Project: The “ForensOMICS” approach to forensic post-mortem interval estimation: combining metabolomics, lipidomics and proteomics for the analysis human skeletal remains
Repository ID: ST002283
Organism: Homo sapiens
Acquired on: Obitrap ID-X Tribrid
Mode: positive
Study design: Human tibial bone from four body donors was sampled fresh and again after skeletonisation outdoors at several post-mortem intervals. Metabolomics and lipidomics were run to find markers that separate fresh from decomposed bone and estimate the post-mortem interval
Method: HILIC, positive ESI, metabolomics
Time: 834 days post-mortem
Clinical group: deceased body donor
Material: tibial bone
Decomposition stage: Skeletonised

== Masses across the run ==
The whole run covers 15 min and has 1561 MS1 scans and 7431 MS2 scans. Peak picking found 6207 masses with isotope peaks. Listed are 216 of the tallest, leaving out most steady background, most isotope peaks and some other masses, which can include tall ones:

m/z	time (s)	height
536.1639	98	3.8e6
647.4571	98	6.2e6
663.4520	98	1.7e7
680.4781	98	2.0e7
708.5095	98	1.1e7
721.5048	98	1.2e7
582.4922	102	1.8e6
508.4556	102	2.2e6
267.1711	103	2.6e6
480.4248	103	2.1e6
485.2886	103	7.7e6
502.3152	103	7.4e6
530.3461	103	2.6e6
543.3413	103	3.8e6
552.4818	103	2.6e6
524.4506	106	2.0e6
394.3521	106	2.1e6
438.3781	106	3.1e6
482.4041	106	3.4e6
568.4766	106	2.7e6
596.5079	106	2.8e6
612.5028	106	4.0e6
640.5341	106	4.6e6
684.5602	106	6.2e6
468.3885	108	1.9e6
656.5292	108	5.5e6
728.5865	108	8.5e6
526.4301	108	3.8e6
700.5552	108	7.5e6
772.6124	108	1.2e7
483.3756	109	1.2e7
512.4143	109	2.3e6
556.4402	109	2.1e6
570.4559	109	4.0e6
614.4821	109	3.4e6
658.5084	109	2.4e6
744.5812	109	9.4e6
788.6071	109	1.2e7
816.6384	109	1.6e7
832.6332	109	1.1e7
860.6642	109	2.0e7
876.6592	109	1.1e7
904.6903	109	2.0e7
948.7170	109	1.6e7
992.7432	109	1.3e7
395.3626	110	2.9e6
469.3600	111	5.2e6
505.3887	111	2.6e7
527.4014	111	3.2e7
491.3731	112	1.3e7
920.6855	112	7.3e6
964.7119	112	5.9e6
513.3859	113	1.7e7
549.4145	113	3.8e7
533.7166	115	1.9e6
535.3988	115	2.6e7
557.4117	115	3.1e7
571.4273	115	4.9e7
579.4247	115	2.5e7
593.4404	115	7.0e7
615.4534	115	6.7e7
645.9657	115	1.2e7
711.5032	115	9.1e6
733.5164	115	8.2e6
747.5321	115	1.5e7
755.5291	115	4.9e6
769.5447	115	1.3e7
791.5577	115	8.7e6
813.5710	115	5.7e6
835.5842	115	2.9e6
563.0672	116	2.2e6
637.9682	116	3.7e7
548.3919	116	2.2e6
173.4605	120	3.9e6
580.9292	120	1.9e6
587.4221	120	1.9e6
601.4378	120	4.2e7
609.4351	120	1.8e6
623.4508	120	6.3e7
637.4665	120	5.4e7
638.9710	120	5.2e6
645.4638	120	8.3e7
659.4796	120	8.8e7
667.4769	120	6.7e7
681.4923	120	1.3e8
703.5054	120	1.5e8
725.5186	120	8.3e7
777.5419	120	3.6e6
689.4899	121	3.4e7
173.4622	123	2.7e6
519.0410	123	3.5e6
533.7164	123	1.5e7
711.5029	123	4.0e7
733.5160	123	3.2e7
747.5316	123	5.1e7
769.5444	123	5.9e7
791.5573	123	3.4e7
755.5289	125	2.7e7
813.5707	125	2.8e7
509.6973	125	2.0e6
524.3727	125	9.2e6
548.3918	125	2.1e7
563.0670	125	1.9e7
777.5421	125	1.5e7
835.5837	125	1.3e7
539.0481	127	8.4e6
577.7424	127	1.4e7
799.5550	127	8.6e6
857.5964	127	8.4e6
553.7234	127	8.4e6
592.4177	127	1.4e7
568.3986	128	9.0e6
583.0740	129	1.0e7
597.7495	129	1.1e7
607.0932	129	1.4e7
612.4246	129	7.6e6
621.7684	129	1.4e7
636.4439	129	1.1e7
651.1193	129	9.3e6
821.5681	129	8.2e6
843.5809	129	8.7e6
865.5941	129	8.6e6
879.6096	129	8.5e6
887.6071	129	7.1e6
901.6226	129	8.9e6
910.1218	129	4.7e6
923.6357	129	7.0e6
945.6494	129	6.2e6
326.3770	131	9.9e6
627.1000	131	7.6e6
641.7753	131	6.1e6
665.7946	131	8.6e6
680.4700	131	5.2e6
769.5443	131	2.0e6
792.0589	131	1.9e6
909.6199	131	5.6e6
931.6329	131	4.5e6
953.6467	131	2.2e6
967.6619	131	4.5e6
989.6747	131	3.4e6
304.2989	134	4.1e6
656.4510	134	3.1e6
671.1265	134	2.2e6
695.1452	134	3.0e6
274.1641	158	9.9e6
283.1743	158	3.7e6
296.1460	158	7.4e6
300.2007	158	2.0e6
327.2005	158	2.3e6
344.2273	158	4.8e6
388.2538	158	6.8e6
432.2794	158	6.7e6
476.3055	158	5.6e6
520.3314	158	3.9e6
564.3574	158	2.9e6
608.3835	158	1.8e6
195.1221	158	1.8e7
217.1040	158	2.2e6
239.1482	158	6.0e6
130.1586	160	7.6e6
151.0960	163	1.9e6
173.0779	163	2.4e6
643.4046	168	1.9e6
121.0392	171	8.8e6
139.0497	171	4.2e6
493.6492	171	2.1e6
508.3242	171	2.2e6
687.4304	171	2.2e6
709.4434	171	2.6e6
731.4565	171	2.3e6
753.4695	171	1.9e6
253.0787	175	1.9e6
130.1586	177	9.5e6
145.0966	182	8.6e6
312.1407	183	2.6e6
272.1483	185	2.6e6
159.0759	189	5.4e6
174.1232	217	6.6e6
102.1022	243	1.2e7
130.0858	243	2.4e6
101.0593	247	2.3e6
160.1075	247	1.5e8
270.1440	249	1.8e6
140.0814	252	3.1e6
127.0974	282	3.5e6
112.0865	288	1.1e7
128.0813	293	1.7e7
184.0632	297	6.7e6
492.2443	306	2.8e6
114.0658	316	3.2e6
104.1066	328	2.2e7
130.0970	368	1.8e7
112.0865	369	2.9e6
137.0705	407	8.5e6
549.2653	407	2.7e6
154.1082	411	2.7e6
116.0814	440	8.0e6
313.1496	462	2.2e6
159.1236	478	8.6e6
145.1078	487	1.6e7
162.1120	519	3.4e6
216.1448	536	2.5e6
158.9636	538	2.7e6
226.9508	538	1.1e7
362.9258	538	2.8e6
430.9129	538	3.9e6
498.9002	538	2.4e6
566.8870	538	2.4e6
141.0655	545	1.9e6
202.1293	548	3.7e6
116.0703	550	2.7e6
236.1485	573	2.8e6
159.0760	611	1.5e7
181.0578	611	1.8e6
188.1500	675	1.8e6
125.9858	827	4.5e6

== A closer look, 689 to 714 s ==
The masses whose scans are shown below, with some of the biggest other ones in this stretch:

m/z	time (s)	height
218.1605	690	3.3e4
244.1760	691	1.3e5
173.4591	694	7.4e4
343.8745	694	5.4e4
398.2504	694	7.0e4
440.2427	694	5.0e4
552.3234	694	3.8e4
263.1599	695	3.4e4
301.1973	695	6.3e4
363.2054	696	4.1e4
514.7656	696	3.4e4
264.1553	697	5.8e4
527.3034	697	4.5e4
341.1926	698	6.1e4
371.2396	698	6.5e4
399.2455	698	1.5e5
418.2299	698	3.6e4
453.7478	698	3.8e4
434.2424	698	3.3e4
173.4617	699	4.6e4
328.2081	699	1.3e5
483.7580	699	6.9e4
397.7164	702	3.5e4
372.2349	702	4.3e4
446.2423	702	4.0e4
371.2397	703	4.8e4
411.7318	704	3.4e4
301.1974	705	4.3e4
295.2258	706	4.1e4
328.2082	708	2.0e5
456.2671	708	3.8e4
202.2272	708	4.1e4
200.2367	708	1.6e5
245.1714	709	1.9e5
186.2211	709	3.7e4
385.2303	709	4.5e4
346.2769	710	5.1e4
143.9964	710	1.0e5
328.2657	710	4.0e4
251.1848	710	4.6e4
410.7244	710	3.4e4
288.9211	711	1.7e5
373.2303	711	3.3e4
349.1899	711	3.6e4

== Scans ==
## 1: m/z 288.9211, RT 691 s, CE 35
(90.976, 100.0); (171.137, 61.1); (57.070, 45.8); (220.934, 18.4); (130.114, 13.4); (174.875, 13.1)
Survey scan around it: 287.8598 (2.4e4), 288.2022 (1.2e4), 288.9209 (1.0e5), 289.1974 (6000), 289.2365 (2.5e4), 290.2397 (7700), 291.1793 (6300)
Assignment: No annotation.

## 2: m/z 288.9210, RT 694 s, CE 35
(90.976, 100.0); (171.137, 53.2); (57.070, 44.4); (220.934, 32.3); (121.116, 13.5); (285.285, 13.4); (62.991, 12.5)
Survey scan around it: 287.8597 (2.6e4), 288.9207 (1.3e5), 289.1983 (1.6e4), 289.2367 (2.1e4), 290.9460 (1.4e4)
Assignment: Not annotated.

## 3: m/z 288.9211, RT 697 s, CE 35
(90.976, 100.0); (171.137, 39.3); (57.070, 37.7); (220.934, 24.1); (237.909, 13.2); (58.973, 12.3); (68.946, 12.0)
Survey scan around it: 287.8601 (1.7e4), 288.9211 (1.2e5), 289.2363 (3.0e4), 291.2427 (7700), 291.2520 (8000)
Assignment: No annotation.

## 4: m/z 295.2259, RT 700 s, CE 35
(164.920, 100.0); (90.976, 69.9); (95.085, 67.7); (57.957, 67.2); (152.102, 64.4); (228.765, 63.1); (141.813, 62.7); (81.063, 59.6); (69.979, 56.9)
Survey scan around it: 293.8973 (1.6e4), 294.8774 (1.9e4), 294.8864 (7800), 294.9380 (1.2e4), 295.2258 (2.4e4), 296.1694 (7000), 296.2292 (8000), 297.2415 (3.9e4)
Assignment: The ion is C18H31O3+. A better scan would help confirm this. Some main peaks are unassigned, so the spectrum may be mixed. The spectrum may be mixed.

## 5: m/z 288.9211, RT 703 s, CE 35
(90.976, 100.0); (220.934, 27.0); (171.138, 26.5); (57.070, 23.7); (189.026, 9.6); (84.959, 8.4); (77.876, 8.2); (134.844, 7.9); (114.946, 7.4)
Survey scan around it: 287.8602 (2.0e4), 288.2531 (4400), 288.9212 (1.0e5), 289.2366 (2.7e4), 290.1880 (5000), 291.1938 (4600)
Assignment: Not annotated.

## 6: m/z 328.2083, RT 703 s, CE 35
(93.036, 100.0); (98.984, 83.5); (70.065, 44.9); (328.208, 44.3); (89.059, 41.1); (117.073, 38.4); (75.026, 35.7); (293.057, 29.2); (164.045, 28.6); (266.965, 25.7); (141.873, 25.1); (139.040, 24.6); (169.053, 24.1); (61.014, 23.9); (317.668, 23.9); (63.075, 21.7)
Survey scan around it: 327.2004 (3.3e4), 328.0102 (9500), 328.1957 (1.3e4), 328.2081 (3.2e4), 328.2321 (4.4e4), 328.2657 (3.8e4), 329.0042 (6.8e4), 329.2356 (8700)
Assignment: The ion is C13H26N7O3+. A better scan would help confirm this. Some main peaks are unassigned, so the spectrum may be mixed. The spectrum may be mixed.

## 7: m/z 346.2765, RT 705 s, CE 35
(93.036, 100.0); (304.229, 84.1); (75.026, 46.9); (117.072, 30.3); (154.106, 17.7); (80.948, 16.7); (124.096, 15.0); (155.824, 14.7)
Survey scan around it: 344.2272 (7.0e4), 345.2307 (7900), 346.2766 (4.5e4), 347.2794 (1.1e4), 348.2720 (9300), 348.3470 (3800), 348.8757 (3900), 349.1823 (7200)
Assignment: Tentative composition C19H40NO2S+. A better scan would help confirm this. Estimated probability 0.78.
Assigned peaks: 75.026 C3H7S+ | 93.036 C3H9OS+ | 117.072 C6H13S+ | 304.229 C16H34NO2S+ (C3H6 lost)

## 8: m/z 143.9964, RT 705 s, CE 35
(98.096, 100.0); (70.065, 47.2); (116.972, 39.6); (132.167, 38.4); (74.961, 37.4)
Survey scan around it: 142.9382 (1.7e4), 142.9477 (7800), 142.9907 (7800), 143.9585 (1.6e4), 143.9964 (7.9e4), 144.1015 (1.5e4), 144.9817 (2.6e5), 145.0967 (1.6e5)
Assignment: Likely inorganic or metal-containing ion. A better scan would help confirm this. Estimated probability 0.78.

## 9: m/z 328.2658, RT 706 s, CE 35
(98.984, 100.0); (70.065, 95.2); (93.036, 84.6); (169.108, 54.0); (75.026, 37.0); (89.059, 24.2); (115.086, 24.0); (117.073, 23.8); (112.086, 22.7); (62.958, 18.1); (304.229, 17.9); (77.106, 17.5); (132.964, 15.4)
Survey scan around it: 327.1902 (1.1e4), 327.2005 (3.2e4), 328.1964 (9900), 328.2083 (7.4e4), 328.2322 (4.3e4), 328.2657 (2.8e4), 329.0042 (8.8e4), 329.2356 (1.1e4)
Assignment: Tentative composition C19H38NOS+. Another ion of the same compound would help confirm this. The spectrum may be mixed.

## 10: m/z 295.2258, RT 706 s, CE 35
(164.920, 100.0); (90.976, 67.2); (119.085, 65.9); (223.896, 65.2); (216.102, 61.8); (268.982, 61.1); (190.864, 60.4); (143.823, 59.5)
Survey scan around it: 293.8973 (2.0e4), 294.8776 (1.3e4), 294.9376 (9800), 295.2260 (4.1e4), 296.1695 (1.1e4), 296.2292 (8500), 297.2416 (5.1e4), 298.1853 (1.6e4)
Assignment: The ion is C18H31O3+. A better scan would help confirm this. Some main peaks are unassigned, so the spectrum may be mixed.

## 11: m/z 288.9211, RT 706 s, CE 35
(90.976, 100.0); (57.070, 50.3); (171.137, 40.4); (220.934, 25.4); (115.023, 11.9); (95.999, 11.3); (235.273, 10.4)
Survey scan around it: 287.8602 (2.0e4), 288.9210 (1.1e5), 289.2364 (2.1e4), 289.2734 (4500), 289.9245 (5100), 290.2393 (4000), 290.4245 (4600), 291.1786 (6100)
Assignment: Unknown.

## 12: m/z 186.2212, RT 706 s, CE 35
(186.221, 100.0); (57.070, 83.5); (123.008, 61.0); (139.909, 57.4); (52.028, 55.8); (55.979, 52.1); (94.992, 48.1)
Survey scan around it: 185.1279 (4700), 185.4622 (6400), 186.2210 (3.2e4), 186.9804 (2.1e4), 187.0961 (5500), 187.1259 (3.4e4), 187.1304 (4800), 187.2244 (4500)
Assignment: Tentative composition C12H28N+. Some main peaks are unassigned, so the spectrum may be mixed.

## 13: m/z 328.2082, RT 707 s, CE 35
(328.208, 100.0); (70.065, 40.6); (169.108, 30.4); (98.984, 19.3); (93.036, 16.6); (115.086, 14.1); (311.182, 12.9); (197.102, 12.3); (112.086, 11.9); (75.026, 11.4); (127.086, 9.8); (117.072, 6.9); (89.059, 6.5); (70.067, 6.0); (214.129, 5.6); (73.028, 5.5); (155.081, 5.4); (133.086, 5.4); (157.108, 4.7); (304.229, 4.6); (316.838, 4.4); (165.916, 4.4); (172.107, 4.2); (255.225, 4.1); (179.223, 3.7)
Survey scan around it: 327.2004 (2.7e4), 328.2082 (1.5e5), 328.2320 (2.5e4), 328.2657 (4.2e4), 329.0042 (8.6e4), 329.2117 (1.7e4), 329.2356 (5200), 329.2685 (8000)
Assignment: Tentative composition C13H26N7O3+. Estimated probability 0.51.
Assigned peaks: 70.065 C4H8N+ | 73.028 C3H5O2+ | 112.086 C5H10N3+ | 115.086 C5H11N2O+ | 127.086 C6H11N2O+ | 155.081 C7H11N2O2+ | 157.108 C6H13N4O+ | 169.108 C7H13N4O+ | 172.107 C7H14N3O2+ | 197.102 C8H13N4O2+ | 214.129 C8H16N5O2+ | 328.208 precursor

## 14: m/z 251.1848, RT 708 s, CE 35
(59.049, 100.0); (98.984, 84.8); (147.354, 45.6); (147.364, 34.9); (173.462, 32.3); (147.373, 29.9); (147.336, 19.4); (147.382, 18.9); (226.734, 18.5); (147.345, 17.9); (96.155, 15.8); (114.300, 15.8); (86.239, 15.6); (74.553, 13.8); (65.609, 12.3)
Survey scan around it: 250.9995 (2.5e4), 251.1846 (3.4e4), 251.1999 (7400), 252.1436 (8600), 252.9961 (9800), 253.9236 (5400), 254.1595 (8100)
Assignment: The ion is C12H27O5+. A better scan would help confirm this. Some main peaks are unassigned, so the spectrum may be mixed.

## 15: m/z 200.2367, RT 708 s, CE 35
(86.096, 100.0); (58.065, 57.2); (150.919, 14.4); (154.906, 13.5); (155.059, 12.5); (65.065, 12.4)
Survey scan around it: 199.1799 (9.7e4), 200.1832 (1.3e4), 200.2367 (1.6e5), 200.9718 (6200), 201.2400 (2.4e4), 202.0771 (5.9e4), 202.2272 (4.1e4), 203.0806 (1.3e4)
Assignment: The ion is C13H30N+. Estimated probability 0.96.
Assigned peaks: 58.065 C3H8N+ | 86.096 C5H12N+
Chance of each structure: 1-Aminotridecane, CCCCCCCCCCCCCN as [M+H]+: 8% | Tributylmethylammonium, CCCC[N+](C)(CCCC)CCCC as [M]+: 4% | 11-methyldodecan-1-amine, CC(C)CCCCCCCCCCN as [M+H]+: 4% | none of these: 84%

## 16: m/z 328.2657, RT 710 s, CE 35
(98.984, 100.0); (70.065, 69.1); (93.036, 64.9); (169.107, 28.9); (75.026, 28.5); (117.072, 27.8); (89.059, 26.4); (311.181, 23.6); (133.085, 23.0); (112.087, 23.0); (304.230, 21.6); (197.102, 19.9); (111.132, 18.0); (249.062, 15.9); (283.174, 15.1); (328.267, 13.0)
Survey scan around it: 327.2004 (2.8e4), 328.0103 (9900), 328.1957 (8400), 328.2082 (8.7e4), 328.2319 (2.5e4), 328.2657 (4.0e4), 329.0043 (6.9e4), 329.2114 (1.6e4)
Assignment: Not annotated. The spectrum may be mixed.

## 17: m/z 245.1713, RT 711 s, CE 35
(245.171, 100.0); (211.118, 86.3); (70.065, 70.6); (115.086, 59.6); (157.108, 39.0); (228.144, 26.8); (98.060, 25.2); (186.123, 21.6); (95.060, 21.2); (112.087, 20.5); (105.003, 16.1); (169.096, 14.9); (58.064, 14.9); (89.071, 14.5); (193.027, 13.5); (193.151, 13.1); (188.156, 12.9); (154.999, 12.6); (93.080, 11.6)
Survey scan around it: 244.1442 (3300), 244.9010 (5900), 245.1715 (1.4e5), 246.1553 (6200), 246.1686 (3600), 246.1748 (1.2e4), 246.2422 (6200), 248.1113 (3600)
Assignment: Neutral losses: NH3 to 228.144.

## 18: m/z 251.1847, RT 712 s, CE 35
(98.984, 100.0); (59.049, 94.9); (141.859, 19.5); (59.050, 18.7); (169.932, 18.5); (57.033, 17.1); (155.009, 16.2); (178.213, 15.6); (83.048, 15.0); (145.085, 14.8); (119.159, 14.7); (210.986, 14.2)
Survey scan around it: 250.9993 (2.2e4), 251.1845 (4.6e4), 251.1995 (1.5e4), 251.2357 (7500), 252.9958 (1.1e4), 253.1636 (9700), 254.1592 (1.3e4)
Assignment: The ion is C12H27O5+. A better scan would help confirm this. Some main peaks are unassigned, so the spectrum may be mixed.

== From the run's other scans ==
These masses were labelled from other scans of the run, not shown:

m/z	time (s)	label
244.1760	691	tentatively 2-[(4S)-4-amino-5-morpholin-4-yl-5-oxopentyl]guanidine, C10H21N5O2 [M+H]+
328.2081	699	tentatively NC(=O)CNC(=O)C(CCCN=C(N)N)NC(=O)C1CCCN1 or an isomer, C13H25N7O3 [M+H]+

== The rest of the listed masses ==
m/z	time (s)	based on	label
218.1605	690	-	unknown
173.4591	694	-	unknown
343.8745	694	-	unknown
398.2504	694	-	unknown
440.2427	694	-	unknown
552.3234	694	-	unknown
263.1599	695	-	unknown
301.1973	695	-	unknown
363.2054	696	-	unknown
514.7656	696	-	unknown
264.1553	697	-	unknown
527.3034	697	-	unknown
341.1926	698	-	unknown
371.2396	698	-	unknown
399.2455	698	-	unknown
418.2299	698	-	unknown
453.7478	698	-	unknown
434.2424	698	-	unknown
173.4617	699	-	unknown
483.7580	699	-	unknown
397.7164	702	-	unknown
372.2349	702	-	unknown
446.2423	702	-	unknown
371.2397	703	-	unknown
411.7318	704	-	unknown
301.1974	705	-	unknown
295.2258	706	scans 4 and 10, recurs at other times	probably C18H31O3+ (the spectrum may be mixed) (perhaps background, or a peak's tail)
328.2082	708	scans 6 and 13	probably C13H26N7O3+ (the spectrum may be mixed)
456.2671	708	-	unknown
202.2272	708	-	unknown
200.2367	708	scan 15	C13H30N+
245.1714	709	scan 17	unknown
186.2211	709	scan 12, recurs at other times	tentatively C12H28N+ (the spectrum may be mixed) (perhaps background, or a peak's tail)
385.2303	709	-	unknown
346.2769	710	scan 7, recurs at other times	tentatively C19H40NO2S+ (perhaps background, or a peak's tail)
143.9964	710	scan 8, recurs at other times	probably an inorganic or metal-containing ion (perhaps background, or a peak's tail)
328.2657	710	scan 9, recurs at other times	tentatively C19H38NOS+ (the spectrum may be mixed) (perhaps background, or a peak's tail)
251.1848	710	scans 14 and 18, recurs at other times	probably C12H27O5+ (the spectrum may be mixed) (perhaps background, or a peak's tail)
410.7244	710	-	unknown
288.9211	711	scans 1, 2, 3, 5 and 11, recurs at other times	unknown (perhaps background, or a peak's tail)
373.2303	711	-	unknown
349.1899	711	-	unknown